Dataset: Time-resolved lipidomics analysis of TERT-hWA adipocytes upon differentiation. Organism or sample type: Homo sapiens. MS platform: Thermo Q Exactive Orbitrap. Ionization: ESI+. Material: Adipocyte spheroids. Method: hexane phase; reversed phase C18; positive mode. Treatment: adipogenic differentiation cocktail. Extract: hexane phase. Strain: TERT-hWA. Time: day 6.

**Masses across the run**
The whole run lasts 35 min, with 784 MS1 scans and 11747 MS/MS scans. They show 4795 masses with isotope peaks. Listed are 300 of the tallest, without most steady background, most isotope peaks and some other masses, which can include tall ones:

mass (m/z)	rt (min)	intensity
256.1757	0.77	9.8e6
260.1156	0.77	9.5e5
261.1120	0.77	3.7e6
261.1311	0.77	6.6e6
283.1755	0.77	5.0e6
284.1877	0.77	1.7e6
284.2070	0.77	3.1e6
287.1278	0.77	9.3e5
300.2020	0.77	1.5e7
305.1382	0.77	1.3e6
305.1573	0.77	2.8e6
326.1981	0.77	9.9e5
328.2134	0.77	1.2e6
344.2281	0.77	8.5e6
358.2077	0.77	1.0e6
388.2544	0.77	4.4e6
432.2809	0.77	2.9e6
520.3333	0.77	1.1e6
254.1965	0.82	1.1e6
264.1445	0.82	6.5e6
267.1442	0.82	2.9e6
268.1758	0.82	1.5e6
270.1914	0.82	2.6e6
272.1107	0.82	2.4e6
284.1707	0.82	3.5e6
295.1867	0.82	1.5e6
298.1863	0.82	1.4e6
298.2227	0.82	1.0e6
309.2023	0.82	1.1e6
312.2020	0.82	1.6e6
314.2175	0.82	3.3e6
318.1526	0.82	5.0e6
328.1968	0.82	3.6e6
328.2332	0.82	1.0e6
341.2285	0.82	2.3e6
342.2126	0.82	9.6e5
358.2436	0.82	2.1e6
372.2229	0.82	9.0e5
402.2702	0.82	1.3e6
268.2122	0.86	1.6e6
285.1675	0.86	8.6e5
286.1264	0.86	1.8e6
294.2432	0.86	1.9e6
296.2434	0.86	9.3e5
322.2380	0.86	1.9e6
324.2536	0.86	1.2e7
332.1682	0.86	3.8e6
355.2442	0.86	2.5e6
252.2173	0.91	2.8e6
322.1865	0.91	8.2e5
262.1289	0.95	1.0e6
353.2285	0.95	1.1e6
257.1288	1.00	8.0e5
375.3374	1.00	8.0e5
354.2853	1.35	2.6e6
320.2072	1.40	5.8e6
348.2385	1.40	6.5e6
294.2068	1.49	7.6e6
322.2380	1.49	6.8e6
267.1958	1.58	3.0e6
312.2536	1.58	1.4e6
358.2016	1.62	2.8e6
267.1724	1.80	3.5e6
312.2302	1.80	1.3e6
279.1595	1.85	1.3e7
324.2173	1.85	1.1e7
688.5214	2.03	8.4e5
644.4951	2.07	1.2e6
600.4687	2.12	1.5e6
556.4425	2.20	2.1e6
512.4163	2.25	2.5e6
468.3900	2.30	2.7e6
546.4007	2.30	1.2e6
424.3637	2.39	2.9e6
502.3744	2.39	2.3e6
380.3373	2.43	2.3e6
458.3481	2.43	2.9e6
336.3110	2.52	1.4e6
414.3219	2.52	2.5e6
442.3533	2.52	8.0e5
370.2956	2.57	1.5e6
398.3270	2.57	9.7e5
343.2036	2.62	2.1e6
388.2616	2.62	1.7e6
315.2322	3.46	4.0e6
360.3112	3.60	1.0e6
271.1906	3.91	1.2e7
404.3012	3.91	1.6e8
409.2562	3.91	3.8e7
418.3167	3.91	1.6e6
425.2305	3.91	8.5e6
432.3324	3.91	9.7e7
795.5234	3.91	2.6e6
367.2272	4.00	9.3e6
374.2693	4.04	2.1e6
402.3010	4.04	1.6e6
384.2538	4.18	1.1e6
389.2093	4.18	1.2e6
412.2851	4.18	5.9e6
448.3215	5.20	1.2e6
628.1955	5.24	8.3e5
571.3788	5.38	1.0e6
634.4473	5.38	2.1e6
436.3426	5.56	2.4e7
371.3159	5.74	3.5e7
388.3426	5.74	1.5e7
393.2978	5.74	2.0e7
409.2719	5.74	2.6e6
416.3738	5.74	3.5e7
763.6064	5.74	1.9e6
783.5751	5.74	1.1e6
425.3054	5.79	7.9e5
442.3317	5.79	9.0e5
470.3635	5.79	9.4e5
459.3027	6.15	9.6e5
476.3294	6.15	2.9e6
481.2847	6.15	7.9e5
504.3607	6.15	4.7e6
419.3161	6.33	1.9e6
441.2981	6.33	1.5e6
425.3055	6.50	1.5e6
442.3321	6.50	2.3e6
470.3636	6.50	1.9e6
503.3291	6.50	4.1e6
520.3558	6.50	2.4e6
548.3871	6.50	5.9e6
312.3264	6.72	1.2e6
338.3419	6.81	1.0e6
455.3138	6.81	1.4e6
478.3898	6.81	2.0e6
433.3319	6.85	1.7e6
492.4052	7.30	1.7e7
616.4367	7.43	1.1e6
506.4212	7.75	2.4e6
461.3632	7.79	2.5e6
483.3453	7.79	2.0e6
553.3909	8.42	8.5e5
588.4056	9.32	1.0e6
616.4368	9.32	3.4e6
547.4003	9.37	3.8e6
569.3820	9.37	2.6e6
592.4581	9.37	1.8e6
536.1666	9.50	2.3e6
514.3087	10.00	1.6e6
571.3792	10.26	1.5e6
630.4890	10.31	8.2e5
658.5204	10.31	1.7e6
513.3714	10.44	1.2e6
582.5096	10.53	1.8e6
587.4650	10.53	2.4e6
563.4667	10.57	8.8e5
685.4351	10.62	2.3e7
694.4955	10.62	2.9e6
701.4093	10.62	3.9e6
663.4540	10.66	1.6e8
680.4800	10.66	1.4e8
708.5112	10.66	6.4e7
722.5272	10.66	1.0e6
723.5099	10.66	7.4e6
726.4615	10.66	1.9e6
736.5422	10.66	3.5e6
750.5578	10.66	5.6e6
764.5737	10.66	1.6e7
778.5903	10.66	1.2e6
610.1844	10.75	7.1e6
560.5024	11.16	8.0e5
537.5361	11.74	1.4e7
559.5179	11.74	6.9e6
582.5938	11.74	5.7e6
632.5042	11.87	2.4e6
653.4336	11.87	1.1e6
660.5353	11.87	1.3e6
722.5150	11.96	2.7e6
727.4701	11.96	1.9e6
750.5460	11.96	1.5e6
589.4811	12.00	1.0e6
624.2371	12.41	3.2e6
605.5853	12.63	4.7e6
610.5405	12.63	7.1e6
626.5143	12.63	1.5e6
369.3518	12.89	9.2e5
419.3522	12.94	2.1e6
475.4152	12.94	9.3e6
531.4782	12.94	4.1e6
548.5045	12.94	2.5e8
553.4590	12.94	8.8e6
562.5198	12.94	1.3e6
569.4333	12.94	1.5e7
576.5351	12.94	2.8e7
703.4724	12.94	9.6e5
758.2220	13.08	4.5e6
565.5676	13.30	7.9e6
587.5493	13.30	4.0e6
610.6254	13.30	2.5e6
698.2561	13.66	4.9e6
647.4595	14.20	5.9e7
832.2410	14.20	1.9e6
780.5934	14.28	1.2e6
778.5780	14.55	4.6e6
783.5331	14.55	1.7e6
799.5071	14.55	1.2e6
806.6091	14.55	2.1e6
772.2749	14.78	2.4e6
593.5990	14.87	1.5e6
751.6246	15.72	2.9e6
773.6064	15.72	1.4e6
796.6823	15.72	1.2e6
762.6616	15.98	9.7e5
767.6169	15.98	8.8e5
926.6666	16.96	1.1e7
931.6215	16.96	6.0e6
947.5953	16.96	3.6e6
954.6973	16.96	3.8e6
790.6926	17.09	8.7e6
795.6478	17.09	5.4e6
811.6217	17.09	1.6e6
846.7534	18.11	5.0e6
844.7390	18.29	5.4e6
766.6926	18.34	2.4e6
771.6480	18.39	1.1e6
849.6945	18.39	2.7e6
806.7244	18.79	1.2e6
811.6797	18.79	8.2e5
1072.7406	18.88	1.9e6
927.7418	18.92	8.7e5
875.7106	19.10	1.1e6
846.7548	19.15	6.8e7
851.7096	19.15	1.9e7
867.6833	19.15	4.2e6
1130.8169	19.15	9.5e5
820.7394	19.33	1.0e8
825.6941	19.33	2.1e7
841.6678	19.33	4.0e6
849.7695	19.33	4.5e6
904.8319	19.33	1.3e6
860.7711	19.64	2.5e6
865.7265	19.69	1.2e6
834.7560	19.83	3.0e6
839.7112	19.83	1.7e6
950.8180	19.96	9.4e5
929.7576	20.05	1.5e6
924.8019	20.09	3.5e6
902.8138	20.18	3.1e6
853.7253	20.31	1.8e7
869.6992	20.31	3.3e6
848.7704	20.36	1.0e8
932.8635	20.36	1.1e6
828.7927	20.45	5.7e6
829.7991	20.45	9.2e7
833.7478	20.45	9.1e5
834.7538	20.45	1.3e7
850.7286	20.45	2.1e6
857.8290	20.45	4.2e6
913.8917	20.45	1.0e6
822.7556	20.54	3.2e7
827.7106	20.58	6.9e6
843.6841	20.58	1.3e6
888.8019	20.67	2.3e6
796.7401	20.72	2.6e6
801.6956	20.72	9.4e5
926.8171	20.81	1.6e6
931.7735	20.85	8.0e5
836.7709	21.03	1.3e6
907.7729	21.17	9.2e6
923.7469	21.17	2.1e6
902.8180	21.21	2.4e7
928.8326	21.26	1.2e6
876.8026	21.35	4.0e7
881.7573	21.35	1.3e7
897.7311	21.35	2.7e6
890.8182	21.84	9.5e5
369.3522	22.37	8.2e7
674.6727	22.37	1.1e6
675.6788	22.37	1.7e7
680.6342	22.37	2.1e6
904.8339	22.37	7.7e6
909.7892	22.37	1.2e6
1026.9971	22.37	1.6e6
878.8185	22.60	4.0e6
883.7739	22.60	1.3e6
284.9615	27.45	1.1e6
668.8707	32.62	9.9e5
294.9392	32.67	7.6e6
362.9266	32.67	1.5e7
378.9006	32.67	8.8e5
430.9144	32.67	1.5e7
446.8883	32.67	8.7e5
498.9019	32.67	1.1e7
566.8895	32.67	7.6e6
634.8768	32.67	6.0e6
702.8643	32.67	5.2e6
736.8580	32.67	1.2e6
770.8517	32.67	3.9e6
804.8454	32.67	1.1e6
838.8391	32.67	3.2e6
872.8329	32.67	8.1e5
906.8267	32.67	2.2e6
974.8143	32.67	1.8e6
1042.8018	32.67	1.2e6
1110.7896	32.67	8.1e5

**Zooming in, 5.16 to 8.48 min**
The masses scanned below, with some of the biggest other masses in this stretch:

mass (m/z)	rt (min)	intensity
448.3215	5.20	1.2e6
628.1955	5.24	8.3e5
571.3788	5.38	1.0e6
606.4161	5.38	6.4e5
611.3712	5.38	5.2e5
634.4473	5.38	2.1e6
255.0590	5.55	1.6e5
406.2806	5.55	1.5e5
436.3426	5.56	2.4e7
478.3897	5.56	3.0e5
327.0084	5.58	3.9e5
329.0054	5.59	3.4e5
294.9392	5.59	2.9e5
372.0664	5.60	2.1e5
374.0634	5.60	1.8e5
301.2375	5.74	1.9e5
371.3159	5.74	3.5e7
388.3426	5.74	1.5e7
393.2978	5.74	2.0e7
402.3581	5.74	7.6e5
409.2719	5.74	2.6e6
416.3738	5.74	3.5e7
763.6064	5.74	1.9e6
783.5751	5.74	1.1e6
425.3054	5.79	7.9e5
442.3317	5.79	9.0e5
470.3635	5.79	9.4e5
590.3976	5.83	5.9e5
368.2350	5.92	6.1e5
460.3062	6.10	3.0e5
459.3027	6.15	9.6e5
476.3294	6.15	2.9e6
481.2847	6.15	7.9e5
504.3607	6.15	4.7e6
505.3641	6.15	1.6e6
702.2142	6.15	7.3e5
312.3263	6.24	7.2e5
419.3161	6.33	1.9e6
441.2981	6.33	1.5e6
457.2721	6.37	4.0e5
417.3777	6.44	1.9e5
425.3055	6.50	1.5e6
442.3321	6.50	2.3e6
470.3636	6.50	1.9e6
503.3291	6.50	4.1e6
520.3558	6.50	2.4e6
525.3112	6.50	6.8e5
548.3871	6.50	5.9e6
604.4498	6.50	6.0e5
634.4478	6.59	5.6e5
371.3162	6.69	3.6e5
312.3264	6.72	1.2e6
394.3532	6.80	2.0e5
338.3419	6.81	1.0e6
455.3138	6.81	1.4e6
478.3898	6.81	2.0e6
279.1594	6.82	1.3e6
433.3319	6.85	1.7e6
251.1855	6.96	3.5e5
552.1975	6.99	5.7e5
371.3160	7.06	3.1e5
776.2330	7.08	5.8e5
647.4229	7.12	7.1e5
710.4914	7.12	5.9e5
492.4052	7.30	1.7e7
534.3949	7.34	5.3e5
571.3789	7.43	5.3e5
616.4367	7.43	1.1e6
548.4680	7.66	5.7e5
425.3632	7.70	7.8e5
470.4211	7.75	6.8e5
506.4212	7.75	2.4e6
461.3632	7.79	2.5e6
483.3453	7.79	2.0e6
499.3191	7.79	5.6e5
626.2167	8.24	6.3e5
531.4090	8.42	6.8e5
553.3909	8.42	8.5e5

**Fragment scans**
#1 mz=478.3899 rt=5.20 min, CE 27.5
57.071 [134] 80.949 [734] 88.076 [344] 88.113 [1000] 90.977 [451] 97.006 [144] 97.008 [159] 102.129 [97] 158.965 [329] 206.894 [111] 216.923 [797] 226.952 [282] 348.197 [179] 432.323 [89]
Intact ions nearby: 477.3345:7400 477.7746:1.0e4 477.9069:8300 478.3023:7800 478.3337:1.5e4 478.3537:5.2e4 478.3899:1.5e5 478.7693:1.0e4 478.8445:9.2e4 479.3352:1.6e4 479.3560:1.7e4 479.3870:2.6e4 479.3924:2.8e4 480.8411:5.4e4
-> Best ion formula, uncertain: C29H52NO4+. A better scan would help confirm this. Some main peaks are unassigned, so the spectrum may be mixed. The spectrum may be mixed.

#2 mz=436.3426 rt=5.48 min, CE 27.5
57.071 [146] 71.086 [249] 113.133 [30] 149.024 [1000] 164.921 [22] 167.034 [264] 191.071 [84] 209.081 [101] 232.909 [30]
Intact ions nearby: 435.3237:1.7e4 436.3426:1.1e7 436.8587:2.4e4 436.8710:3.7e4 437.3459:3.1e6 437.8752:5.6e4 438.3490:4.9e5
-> Likely formula C26H42O4 ([M+NH4]+, ion C26H46NO4+). Class: Benzene and substituted derivatives.
Structure candidates for C26H42O4 [M+NH4]+, most likely first:
  Dinonyl phthalate, CCCCCCCCCOC(=O)c1ccccc1C(=O)OCCCCCCCCC 11%
  Octyl decyl phthalate, CCCCCCCCCCOC(=O)c1ccccc1C(=O)OCCCCCCCC 5%
  1-O-heptyl 2-O-undecyl benzene-1,2-dicarboxylate, CCCCCCCCCCCOC(=O)c1ccccc1C(=O)OCCCCCCC 4%
  bis(2-ethylheptyl) benzene-1,2-dicarboxylate, CCCCCC(CC)COC(=O)c1ccccc1C(=O)OCC(CC)CCCCC 3%
  other 77%
Fragment ions:
  57.071: C4H9+
  71.086: C5H11+
  149.024: C8H5O3+
  167.034: C8H7O4+
  191.071: C11H11O3+
  209.081: C11H13O4+

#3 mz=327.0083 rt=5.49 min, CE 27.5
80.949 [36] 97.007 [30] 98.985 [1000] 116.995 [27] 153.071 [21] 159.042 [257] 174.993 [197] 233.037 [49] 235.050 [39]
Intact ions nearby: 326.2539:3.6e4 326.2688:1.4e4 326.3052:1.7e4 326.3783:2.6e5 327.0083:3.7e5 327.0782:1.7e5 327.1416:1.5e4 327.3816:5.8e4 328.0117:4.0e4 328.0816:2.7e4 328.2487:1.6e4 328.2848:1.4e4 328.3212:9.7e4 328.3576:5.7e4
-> Best ion formula, uncertain: C9H19Cl3O4P+.

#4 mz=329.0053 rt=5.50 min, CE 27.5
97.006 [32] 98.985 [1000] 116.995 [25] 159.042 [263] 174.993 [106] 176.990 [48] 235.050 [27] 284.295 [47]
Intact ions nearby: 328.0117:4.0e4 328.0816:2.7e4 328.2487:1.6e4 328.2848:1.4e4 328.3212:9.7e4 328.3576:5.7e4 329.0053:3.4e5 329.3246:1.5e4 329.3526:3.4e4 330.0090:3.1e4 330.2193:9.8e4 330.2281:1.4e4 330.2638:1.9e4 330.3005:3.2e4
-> Best ion formula, uncertain: C9H19Cl3O4P+. The selected precursor is its M+2 isotope peak.

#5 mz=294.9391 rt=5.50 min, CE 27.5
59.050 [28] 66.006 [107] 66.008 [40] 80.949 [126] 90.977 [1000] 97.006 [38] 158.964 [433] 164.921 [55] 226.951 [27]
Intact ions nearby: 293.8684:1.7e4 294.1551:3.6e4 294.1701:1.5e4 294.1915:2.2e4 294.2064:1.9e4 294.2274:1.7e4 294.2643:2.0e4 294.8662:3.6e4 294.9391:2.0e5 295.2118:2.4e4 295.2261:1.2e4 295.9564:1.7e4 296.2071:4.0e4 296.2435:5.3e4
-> Likely salt cluster ion.

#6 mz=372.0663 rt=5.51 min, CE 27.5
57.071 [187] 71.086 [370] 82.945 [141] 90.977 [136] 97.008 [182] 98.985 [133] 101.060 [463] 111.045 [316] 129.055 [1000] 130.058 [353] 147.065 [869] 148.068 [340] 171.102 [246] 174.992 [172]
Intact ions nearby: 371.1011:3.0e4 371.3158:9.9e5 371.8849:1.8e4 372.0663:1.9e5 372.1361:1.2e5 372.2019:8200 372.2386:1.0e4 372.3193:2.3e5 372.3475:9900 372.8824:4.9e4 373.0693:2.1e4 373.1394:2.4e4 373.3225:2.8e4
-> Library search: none. Formula candidates: C15H19NO6PS+, score 0.18. Low-mass fragments fit 171.102 C9H15O3+, 129.055 C6H9O3+, 111.045 C6H7O2+, 101.060 C5H9O2+. The spectrum may be mixed.

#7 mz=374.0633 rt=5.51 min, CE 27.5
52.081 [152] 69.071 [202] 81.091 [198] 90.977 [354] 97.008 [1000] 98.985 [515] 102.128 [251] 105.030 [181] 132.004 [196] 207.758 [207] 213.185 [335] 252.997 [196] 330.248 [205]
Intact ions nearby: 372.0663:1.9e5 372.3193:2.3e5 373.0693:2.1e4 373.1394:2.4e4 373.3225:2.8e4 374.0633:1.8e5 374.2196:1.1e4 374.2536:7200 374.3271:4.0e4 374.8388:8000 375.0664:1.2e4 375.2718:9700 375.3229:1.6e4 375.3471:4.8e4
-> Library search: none. Formula: undetermined. Low-mass fragments fit 102.128 C6H16N+, 69.071 C5H9+.

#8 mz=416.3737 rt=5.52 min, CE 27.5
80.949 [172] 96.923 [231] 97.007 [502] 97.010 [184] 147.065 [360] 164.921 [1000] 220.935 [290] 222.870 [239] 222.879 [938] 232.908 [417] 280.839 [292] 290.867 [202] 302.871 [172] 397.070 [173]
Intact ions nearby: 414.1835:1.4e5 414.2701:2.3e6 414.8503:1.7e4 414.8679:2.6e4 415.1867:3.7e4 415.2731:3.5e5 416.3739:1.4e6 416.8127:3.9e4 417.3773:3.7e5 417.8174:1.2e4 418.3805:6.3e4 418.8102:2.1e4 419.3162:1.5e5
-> Best ion formula, uncertain: C24H50NO4+. A better scan would help confirm this. Some main peaks are unassigned, so the spectrum may be mixed.

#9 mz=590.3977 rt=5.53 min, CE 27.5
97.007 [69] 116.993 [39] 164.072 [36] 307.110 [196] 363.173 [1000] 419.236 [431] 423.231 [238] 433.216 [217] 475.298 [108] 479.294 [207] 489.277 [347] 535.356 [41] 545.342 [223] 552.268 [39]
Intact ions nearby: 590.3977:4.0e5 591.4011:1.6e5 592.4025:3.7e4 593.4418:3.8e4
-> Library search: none. Formula candidates: C34H57NO5P+, score 0.47. Neutral losses: C2H7N to 545.342.

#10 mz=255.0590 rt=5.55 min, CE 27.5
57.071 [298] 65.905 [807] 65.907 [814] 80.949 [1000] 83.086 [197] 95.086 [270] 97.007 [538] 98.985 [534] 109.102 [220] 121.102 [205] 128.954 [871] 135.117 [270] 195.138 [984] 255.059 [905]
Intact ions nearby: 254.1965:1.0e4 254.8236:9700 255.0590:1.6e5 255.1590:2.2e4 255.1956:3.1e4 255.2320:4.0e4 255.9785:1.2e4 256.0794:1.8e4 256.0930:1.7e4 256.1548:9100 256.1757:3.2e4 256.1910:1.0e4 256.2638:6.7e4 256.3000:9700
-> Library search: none. Formula: undetermined.

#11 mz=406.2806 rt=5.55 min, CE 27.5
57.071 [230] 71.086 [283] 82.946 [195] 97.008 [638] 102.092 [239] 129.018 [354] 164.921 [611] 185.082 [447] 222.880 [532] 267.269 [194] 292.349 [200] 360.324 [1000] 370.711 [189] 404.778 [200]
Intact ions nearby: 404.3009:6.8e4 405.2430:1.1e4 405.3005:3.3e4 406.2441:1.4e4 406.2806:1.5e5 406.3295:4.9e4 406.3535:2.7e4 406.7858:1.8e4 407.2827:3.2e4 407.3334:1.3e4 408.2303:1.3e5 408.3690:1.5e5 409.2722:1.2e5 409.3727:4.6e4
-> Best ion formula, uncertain: C20H40NO7+. Some main peaks are unassigned, so the spectrum may be mixed.

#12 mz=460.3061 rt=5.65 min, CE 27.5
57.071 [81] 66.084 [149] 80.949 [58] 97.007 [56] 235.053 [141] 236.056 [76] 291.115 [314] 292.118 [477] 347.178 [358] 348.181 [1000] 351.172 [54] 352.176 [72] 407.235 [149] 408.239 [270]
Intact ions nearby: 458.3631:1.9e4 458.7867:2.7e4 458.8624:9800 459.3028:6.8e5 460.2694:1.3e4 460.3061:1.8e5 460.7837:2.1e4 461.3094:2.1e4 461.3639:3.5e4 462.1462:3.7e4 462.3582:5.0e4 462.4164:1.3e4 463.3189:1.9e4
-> Best ion formula, uncertain: C28H44O3P+. The selected precursor is its M+1 isotope peak.

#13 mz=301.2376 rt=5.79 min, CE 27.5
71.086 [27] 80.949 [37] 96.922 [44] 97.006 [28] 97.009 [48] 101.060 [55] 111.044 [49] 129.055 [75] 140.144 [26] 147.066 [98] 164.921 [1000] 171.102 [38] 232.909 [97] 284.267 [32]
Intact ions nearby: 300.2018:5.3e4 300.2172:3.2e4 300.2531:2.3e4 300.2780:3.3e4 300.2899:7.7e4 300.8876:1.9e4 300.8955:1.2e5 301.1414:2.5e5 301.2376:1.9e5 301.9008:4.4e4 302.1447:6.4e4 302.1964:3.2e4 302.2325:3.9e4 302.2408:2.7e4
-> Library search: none. Formula: undetermined. Low-mass fragments fit 147.066 C6H11O4+, 129.055 C6H9O3+, 101.060 C5H9O2+. The spectrum may be mixed.

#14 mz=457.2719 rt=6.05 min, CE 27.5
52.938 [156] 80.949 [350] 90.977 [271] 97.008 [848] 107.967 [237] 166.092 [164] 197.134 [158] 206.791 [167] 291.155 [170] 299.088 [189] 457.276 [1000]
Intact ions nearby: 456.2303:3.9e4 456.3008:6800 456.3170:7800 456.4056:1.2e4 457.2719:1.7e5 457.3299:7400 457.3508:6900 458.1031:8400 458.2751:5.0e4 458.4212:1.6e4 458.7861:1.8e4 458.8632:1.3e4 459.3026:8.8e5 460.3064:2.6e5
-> The ion is C26H42KO4+. This ion alone may not settle the call. Some main peaks are unassigned, so the spectrum may be mixed.

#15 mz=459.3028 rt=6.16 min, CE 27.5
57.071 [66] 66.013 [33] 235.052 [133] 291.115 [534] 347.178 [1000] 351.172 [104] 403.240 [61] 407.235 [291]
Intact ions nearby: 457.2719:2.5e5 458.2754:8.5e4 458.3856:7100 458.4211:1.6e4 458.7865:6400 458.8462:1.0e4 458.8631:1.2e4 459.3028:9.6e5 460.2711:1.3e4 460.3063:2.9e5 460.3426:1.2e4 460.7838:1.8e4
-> [M+H]+ of C28H43O3P; best candidate, uncertain: bis(2,4-ditert-butylphenyl) hydrogen phosphite, CC(C)(C)c1ccc(OP(O)Oc2ccc(C(C)(C)C)cc2C(C)(C)C)c(C(C)(C)C)c1. Class: Benzene and substituted derivatives.
Structure candidates for C28H43O3P [M+H]+, most likely first:
  bis(2,4-ditert-butylphenyl) hydrogen phosphite, CC(C)(C)c1ccc(OP(O)Oc2ccc(C(C)(C)C)cc2C(C)(C)C)c(C(C)(C)C)c1 60%
  other 40%
Fragment ions:
  57.071: C4H9+
  235.052: C12H12O3P+
  291.115: C16H20O3P+ (loss of C12H24)
  347.178: C20H28O3P+ (loss of C8H16)
  403.240: C24H36O3P+ (loss of C4H8)

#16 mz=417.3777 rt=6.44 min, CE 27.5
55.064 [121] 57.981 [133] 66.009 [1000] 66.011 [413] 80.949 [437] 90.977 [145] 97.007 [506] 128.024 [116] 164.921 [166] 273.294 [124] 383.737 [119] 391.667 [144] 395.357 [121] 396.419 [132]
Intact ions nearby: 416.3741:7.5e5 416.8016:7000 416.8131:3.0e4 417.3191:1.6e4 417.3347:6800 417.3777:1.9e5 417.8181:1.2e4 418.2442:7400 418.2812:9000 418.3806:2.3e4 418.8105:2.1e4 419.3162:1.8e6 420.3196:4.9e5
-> Best ion formula, uncertain: C24H50NO4+. The selected precursor is its M+1 isotope peak.

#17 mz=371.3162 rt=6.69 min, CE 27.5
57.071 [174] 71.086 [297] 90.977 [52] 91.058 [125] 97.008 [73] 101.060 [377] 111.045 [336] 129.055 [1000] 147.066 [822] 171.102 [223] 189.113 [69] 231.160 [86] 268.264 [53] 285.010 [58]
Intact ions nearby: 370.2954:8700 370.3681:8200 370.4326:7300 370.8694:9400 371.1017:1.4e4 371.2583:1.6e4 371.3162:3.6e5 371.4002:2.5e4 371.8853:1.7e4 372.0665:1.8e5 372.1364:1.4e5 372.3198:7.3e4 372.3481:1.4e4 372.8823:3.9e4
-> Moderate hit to Di(2-ethylhexyl) adipate, CCCCC(CC)COC(=O)CCCCC(=O)OCC(CC)CCCC; C22H42O4 as [M+H]+. The formula is firmer than the structure.
Fragment ions:
  57.071: C4H9+
  71.086: C5H11+
  101.060: C5H9O2+
  111.045: C6H7O2+
  129.055: C6H9O3+
  147.066: C6H11O4+

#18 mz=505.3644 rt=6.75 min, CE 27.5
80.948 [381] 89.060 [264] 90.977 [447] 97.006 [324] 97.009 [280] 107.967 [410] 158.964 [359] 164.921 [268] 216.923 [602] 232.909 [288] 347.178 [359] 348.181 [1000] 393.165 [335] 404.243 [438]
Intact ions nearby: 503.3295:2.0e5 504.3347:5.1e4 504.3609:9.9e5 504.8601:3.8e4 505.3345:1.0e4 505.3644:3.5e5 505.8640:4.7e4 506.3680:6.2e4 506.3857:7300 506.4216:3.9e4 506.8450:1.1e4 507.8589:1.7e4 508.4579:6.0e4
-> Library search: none. Formula: undetermined. Low-mass fragments fit 89.060 C4H9O2+. Possible markers: 89.060 (polyethylene glycol unit).

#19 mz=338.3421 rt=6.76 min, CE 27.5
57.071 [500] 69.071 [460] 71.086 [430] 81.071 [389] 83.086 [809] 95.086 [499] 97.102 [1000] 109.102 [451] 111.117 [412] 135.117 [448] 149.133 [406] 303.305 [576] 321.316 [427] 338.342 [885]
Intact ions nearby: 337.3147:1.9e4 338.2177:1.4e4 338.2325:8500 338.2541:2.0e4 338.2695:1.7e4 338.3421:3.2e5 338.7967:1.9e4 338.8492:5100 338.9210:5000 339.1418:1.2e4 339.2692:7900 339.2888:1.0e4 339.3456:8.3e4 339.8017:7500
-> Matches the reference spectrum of FA 22:1 amide: C22H43NO, ion [M+H]+.
Fragment ions:
  57.071: C4H9+
  69.071: C5H9+
  71.086: C5H11+
  81.071: C6H9+
  83.086: C6H11+
  95.086: C7H11+
  97.102: C7H13+
  109.102: C8H13+
  111.117: C8H15+
  135.117: C10H15+
  149.133: C11H17+
  303.305: C22H39+ (loss of H2O + NH3)
  321.316: C22H41O+ (loss of NH3)
  338.342: precursor

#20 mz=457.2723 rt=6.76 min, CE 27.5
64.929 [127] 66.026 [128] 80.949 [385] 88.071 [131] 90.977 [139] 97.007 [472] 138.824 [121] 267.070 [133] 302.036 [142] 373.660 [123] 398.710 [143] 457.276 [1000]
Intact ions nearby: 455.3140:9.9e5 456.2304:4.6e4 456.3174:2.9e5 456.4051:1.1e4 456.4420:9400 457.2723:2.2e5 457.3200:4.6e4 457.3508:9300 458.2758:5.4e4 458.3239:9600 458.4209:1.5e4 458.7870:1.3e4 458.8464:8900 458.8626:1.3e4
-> The ion is C26H42KO4+. This ion alone may not settle the call.

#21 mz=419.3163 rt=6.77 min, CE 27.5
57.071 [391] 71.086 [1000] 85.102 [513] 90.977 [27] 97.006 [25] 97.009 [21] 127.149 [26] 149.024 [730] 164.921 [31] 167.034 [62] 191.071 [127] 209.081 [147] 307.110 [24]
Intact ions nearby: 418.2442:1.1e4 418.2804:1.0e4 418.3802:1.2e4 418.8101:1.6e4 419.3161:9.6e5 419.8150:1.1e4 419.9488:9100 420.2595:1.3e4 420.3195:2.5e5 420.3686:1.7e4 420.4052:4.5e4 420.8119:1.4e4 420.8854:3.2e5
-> This mass peaks at the same time as that of scan 14, and together they fit one molecule, C26H42O4, as [M+K]+ there and [M+H]+ here. So this ion is probably C26H43O4+.
Fragment ions:
  57.071: C4H9+
  71.086: C5H11+
  85.102: C6H13+
  149.024: C8H5O3+
  167.034: C8H7O4+
  191.071: C11H11O3+
  209.081: C11H13O4+

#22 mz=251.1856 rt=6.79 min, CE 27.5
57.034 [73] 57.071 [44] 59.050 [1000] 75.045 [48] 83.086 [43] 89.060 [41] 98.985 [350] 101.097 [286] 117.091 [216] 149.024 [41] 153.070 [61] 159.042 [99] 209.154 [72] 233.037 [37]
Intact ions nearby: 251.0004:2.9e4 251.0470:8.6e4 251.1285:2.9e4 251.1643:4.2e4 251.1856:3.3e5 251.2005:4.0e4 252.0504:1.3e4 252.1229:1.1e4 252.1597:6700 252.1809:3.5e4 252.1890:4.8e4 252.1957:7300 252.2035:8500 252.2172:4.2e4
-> Likely formula C12H26O5 ([M+H]+, ion C12H27O5+). Class: Organooxygen compounds.
Structure candidates for C12H26O5 [M+H]+, most likely first:
  Tetrapropylene glycol, CC(O)COC(C)COC(C)COC(C)CO 31%
  1-[2-[2-(2-hydroxypropoxy)propoxy]propoxy]propan-2-ol, CC(O)COCC(C)OCC(C)OCC(C)O 6%
  3-[3-[3-(3-hydroxypropoxy)propoxy]propoxy]propan-1-ol, OCCCOCCCOCCCOCCCO 5%
  CC(O)COC(C)COCC(C)OCC(C)O 3%
  other 55%
Fragment ions:
  57.034: C3H5O+
  57.071: C4H9+ (loss of C8H18O5)
  59.050: C3H7O+ (loss of C9H20O4)
  75.045: C3H7O2+ (loss of C9H20O3)
  83.086: C6H11+
  89.060: C4H9O2+ (loss of C8H18O3)
  101.097: C6H13O+ (loss of C6H14O4)
  117.091: C6H13O2+ (loss of C6H14O3)

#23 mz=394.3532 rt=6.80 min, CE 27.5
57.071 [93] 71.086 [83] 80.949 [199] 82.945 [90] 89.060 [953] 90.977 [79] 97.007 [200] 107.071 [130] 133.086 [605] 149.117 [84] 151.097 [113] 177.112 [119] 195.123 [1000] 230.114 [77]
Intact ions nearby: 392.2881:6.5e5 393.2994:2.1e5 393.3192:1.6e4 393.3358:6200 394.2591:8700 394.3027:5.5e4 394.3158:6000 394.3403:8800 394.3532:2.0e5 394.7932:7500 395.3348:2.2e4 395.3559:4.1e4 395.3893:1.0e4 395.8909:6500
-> Likely formula C21H44O5 ([M+NH4]+, ion C21H48NO5+).
Structure candidates for C21H44O5 [M+NH4]+, most likely first:
  2-[2-[2-(2-tridecoxyethoxy)ethoxy]ethoxy]ethanol, CCCCCCCCCCCCCOCCOCCOCCOCCO 13%
  2-[2-[2-(2-tridecan-7-yloxyethoxy)ethoxy]ethoxy]ethanol, CCCCCCC(CCCCCC)OCCOCCOCCOCCO 6%
  CCCCCCCCCCCC(C)OCCOCCOCCOCCO (in silico) 4%
  other 77%
Fragment ions:
  57.071: C4H9+
  71.086: C5H11+
  107.071: C4H11O3+
  149.117: C7H17O3+
  151.097: C6H15O4+
  195.123: C8H19O5+ (loss of C13H29N)

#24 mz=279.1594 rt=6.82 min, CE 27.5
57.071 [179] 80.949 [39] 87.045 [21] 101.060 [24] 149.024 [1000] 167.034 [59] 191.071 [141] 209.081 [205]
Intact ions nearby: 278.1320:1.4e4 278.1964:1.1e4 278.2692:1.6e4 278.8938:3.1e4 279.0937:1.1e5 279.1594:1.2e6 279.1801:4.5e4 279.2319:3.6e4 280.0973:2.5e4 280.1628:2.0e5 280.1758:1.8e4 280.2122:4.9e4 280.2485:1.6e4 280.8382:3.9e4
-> Likely formula C16H22O4 ([M+H]+, ion C16H23O4+).
Structure candidates for C16H22O4 [M+H]+, most likely first:
  2-O-pentan-2-yl 1-O-propyl benzene-1,2-dicarboxylate, CCCOC(=O)c1ccccc1C(=O)OC(C)CCC 6%
  Dibutyl phthalate, CCCCOC(=O)c1ccccc1C(=O)OCCCC 4%
  Diisobutyl phthalate, CC(C)COC(=O)c1ccccc1C(=O)OCC(C)C 3%
  other 87%
Fragment ions:
  57.071: C4H9+
  149.024: C8H5O3+ (loss of C8H18O)
  167.034: C8H7O4+ (loss of C8H16)
  191.071: C11H11O3+ (loss of C5H12O)
  209.081: C11H13O4+ (loss of C5H10)

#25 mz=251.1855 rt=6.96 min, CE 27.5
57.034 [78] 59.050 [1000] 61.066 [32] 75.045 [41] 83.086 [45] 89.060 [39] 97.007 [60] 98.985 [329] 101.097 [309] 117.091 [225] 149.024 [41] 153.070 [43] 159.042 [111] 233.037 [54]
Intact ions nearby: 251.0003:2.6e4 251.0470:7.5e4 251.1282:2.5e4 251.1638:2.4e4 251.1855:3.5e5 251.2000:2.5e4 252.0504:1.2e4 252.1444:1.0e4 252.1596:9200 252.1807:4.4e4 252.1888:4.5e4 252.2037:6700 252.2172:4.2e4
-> Likely formula C12H26O5 ([M+H]+, ion C12H27O5+).
Structure candidates for C12H26O5 [M+H]+, most likely first:
  Tetrapropylene glycol, CC(O)COC(C)COC(C)COC(C)CO 31%
  1-[2-[2-(2-hydroxypropoxy)propoxy]propoxy]propan-2-ol, CC(O)COCC(C)OCC(C)OCC(C)O 6%
  3-[3-[3-(3-hydroxypropoxy)propoxy]propoxy]propan-1-ol, OCCCOCCCOCCCOCCCO 5%
  CC(O)COC(C)COCC(C)OCC(C)O 3%
  other 55%
Fragment ions:
  57.034: C3H5O+
  59.050: C3H7O+ (loss of C9H20O4)
  75.045: C3H7O2+ (loss of C9H20O3)
  83.086: C6H11+
  101.097: C6H13O+ (loss of C6H14O4)
  117.091: C6H13O2+ (loss of C6H14O3)

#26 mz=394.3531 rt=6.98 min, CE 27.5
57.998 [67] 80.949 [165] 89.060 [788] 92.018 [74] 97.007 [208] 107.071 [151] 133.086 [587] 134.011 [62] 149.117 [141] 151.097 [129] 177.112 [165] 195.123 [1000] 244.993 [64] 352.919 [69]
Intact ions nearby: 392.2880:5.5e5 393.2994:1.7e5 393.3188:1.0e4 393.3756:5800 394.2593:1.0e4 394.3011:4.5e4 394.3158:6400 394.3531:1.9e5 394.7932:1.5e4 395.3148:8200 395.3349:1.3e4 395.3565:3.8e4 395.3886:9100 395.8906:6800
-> Likely formula C21H44O5 ([M+NH4]+, ion C21H48NO5+).
Structure candidates for C21H44O5 [M+NH4]+, most likely first:
  2-[2-[2-(2-tridecoxyethoxy)ethoxy]ethoxy]ethanol, CCCCCCCCCCCCCOCCOCCOCCOCCO 13%
  2-[2-[2-(2-tridecan-7-yloxyethoxy)ethoxy]ethoxy]ethanol, CCCCCCC(CCCCCC)OCCOCCOCCOCCO 6%
  CCCCCCCCCCCC(C)OCCOCCOCCOCCO (in silico) 4%
  other 77%
Fragment ions:
  107.071: C4H11O3+
  149.117: C7H17O3+
  151.097: C6H15O4+
  195.123: C8H19O5+ (loss of C13H29N)

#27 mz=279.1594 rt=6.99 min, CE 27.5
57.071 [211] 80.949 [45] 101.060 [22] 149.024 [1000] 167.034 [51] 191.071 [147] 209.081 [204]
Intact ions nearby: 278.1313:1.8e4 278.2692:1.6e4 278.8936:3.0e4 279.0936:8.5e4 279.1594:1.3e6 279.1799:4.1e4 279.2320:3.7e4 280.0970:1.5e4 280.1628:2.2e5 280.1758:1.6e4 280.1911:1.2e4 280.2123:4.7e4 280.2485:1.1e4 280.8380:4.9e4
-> Likely formula C16H22O4 ([M+H]+, ion C16H23O4+).
Structure candidates for C16H22O4 [M+H]+, most likely first:
  2-O-pentan-2-yl 1-O-propyl benzene-1,2-dicarboxylate, CCCOC(=O)c1ccccc1C(=O)OC(C)CCC 6%
  Dibutyl phthalate, CCCCOC(=O)c1ccccc1C(=O)OCCCC 4%
  Diisobutyl phthalate, CC(C)COC(=O)c1ccccc1C(=O)OCC(C)C 3%
  other 87%
Fragment ions:
  57.071: C4H9+
  149.024: C8H5O3+ (loss of C8H18O)
  167.034: C8H7O4+ (loss of C8H16)
  191.071: C11H11O3+ (loss of C5H12O)
  209.081: C11H13O4+ (loss of C5H10)

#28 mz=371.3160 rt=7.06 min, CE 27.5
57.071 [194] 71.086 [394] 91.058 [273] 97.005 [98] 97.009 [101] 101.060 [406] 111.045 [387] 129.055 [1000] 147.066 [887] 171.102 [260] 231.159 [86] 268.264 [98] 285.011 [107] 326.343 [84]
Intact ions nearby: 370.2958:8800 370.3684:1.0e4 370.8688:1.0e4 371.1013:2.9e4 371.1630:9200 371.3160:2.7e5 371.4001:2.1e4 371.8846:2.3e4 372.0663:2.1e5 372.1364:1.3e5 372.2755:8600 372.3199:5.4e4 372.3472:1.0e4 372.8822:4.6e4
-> C22H42O4, [M+H]+: Di(2-ethylhexyl) adipate or an isomer (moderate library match). CCCCC(CC)COC(=O)CCCCC(=O)OCC(CC)CCCC.
Fragment ions:
  57.071: C4H9+
  71.086: C5H11+
  101.060: C5H9O2+
  111.045: C6H7O2+
  129.055: C6H9O3+
  147.066: C6H11O4+

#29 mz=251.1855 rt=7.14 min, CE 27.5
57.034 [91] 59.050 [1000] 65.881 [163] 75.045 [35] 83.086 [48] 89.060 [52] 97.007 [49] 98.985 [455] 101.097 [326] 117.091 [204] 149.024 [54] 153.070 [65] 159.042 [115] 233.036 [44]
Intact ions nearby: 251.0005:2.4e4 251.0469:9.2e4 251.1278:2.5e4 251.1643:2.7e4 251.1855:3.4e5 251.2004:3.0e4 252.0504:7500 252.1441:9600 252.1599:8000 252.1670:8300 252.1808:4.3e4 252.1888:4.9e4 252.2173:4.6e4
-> Likely formula C12H26O5 ([M+H]+, ion C12H27O5+). Class: Organooxygen compounds.
Structure candidates for C12H26O5 [M+H]+, most likely first:
  Tetrapropylene glycol, CC(O)COC(C)COC(C)COC(C)CO 31%
  1-[2-[2-(2-hydroxypropoxy)propoxy]propoxy]propan-2-ol, CC(O)COCC(C)OCC(C)OCC(C)O 6%
  3-[3-[3-(3-hydroxypropoxy)propoxy]propoxy]propan-1-ol, OCCCOCCCOCCCOCCCO 5%
  CC(O)COC(C)COCC(C)OCC(C)O 3%
  other 55%
Fragment ions:
  57.034: C3H5O+
  59.050: C3H7O+ (loss of C9H20O4)
  83.086: C6H11+
  89.060: C4H9O2+ (loss of C8H18O3)
  101.097: C6H13O+ (loss of C6H14O4)
  117.091: C6H13O2+ (loss of C6H14O3)

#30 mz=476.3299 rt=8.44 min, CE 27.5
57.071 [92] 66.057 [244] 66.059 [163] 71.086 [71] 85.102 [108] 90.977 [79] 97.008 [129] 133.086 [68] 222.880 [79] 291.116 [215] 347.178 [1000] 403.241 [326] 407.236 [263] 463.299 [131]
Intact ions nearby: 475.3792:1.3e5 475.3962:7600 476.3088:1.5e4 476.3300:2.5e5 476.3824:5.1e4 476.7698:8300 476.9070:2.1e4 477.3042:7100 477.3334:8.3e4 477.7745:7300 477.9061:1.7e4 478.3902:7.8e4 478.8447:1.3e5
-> This mass peaks at the same time as that of scan 15, and the two masses fit one molecule, C28H43O3P, as [M+H]+ there and [M+NH4]+ here. [M+NH4]+ of C28H43O3P; best candidate, uncertain: bis(2,4-ditert-butylphenyl) hydrogen phosphite, CC(C)(C)c1ccc(OP(O)Oc2ccc(C(C)(C)C)cc2C(C)(C)C)c(C(C)(C)C)c1. Class: Benzene and substituted derivatives.
Structure candidates for C28H43O3P [M+NH4]+, most likely first:
  bis(2,4-ditert-butylphenyl) hydrogen phosphite, CC(C)(C)c1ccc(OP(O)Oc2ccc(C(C)(C)C)cc2C(C)(C)C)c(C(C)(C)C)c1 53%
  other 47%
Fragment ions:
  57.071: C4H9+
  71.086: C5H11+
  85.102: C6H13+
  291.116: C16H20O3P+ (loss of C12H27N)
  347.178: C20H28O3P+ (loss of C8H19N)
  403.241: C24H36O3P+ (loss of C4H11N)

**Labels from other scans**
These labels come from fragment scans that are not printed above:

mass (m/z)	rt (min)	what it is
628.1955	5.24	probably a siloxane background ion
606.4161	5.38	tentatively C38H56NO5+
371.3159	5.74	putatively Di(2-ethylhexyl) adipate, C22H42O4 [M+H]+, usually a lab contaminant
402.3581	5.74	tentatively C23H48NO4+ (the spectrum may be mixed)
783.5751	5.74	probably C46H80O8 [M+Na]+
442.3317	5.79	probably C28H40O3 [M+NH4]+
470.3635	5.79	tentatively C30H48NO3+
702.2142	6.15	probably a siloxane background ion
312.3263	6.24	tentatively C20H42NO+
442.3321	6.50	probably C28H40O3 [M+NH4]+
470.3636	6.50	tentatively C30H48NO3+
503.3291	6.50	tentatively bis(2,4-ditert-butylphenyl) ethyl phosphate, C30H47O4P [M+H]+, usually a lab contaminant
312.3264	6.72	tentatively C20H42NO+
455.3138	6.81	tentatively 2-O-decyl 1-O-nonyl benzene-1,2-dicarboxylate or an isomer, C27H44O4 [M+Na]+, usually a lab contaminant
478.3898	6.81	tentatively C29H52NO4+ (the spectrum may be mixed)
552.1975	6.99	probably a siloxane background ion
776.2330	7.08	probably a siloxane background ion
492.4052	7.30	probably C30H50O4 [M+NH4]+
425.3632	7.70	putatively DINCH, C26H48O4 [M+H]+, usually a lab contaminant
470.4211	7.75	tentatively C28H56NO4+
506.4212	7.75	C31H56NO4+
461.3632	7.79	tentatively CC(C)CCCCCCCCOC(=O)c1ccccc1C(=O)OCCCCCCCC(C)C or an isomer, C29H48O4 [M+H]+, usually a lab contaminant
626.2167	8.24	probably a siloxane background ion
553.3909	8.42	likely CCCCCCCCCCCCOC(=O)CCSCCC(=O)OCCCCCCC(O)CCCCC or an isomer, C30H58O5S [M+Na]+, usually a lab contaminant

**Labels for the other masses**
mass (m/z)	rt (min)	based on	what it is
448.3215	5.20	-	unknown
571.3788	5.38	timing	probably [M+H-H2O]+ of the molecule that gives 606.4161 (tentatively C38H52O5)
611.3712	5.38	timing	probably [M+Na]+ of the molecule that gives 606.4161 (tentatively C38H52O5)
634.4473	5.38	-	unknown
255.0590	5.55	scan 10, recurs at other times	unknown (perhaps background, or a peak's tail)
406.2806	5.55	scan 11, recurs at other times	tentatively C20H40NO7+ (the spectrum may be mixed) (perhaps background, or a peak's tail)
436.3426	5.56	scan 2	probably C26H42O4 [M+NH4]+
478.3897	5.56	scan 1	tentatively C29H52NO4+ (the spectrum may be mixed)
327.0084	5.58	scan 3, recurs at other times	tentatively C9H19Cl3O4P+ (perhaps background, or a peak's tail)
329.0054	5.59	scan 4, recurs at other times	perhaps an isotope peak of C9H19Cl3O4P+ (perhaps background, or a peak's tail)
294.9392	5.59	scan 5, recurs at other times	probably a salt cluster ion (perhaps background, or a peak's tail)
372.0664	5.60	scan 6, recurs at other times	unknown (perhaps background, or a peak's tail)
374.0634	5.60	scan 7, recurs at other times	unknown (perhaps background, or a peak's tail)
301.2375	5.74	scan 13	unknown
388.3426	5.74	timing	probably [M+NH4]+ of the molecule that gives 371.3159 (putatively Di(2-ethylhexyl) adipate), usually a lab contaminant
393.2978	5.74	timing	probably [M+Na]+ of the molecule that gives 371.3159 (putatively Di(2-ethylhexyl) adipate), usually a lab contaminant
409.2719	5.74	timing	probably [M+K]+ of the molecule that gives 371.3159 (putatively Di(2-ethylhexyl) adipate), usually a lab contaminant
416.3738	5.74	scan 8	tentatively C24H50NO4+ (the spectrum may be mixed)
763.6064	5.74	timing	probably [2M+Na]+ of the molecule that gives 371.3159 (putatively Di(2-ethylhexyl) adipate), usually a lab contaminant
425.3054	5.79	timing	probably [M+H]+ of the molecule that gives 442.3317 (C28H40O3)
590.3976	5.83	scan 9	unknown
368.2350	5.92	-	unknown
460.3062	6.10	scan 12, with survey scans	probably an isotope peak of 459.3027
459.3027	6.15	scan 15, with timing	probably [M+H]+ of the molecule that gives 476.3294 (C28H43O3P), usually a lab contaminant
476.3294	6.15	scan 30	tentatively bis(2,4-ditert-butylphenyl) hydrogen phosphite, C28H43O3P [M+NH4]+, usually a lab contaminant
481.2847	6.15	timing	probably [M+Na]+ of the molecule that gives 476.3294 (C28H43O3P), usually a lab contaminant
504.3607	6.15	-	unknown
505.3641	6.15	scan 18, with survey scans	probably an isotope peak of 504.3607
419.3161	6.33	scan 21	probably C26H42O4 [M+H]+
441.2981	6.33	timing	probably [M+Na]+ of the molecule that gives 419.3161 (C26H42O4)
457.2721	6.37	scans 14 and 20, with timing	probably [M+K]+ of the molecule that gives 419.3161 (C26H42O4)
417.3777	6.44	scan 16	perhaps an isotope peak of C24H50NO4+
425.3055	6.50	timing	probably [M+H]+ of the molecule that gives 442.3321 (C28H40O3)
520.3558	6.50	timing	probably [M+NH4]+ of the molecule that gives 503.3291 (tentatively bis(2,4-ditert-butylphenyl) ethyl phosphate), usually a lab contaminant
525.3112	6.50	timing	probably [M+Na]+ of the molecule that gives 503.3291 (tentatively bis(2,4-ditert-butylphenyl) ethyl phosphate), usually a lab contaminant
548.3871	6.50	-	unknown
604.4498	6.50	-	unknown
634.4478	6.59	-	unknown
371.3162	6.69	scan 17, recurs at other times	tentatively Di(2-ethylhexyl) adipate or an isomer, C22H42O4 [M+H]+, usually a lab contaminant (perhaps background, or a peak's tail)
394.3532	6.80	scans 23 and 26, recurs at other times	probably C21H44O5 [M+NH4]+ (perhaps background, or a peak's tail)
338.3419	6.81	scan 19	putatively FA 22:1 amide, C22H43NO [M+H]+, usually a lab contaminant
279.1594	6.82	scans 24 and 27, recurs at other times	probably C16H22O4 [M+H]+ (perhaps background, or a peak's tail)
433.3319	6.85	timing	probably [M+H]+ of the molecule that gives 455.3138 (C27H44O4), usually a lab contaminant
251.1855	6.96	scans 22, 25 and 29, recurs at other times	probably C12H26O5 [M+H]+ (perhaps background, or a peak's tail)
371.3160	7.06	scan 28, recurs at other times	tentatively Di(2-ethylhexyl) adipate or an isomer, C22H42O4 [M+H]+, usually a lab contaminant (perhaps background, or a peak's tail)
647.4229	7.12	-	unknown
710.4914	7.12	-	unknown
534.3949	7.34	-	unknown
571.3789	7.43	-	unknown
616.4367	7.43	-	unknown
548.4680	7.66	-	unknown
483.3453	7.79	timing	probably [M+Na]+ of the molecule that gives 461.3632 (C29H48O4), usually a lab contaminant
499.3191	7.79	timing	probably [M+K]+ of the molecule that gives 461.3632 (C29H48O4), usually a lab contaminant
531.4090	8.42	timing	probably [M+H]+ of the molecule that gives 553.3909 (likely CCCCCCCCCCCCOC(=O)CCSCCC(=O)OCCCCCCC(O)CCCCC or an isomer), usually a lab contaminant

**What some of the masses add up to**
- At 5.38 min, 3 masses probably come from one molecule, C38H52O5: 606.4161 [M+NH4]+, 611.3712 [M+Na]+ and 571.3788 [M+H-H2O]+.
- At 5.74 min, 5 masses probably come from one molecule, putatively Di(2-ethylhexyl) adipate (C22H42O4), usually a lab contaminant: 371.3159 [M+H]+, 393.2978 [M+Na]+, 388.3426 [M+NH4]+, 409.2719 [M+K]+ and 763.6064 [2M+Na]+.
- At 5.79 min, 2 masses probably come from one molecule, C28H40O3: 442.3317 [M+NH4]+ and 425.3054 [M+H]+.
- At 6.15 min, 3 masses probably come from one molecule, tentatively bis(2,4-ditert-butylphenyl) hydrogen phosphite (C28H43O3P), usually a lab contaminant: 476.3294 [M+NH4]+, 459.3027 [M+H]+ and 481.2847 [M+Na]+.
- At 6.33 min, 3 masses probably come from one molecule, C26H42O4: 419.3161 [M+H]+, 441.2981 [M+Na]+ and 457.2721 [M+K]+.
- At 6.50 min, 3 masses probably come from one molecule, tentatively bis(2,4-ditert-butylphenyl) ethyl phosphate (C30H47O4P), usually a lab contaminant: 503.3291 [M+H]+, 525.3112 [M+Na]+ and 520.3558 [M+NH4]+.
- At 6.50 min, 2 masses probably come from one molecule, C28H40O3: 442.3321 [M+NH4]+ and 425.3055 [M+H]+.
- At 6.81 min, 2 masses probably come from one molecule, tentatively 2-O-decyl 1-O-nonyl benzene-1,2-dicarboxylate or an isomer (C27H44O4), usually a lab contaminant: 455.3138 [M+Na]+ and 433.3319 [M+H]+.
- At 7.79 min, 3 masses probably come from one molecule, tentatively CC(C)CCCCCCCCOC(=O)c1ccccc1C(=O)OCCCCCCCC(C)C or an isomer (C29H48O4), usually a lab contaminant: 461.3632 [M+H]+, 483.3453 [M+Na]+ and 499.3191 [M+K]+.
- At 8.42 min, 2 masses probably come from one molecule, likely CCCCCCCCCCCCOC(=O)CCSCCC(=O)OCCCCCCC(O)CCCCC or an isomer (C30H58O5S), usually a lab contaminant: 553.3909 [M+Na]+ and 531.4090 [M+H]+.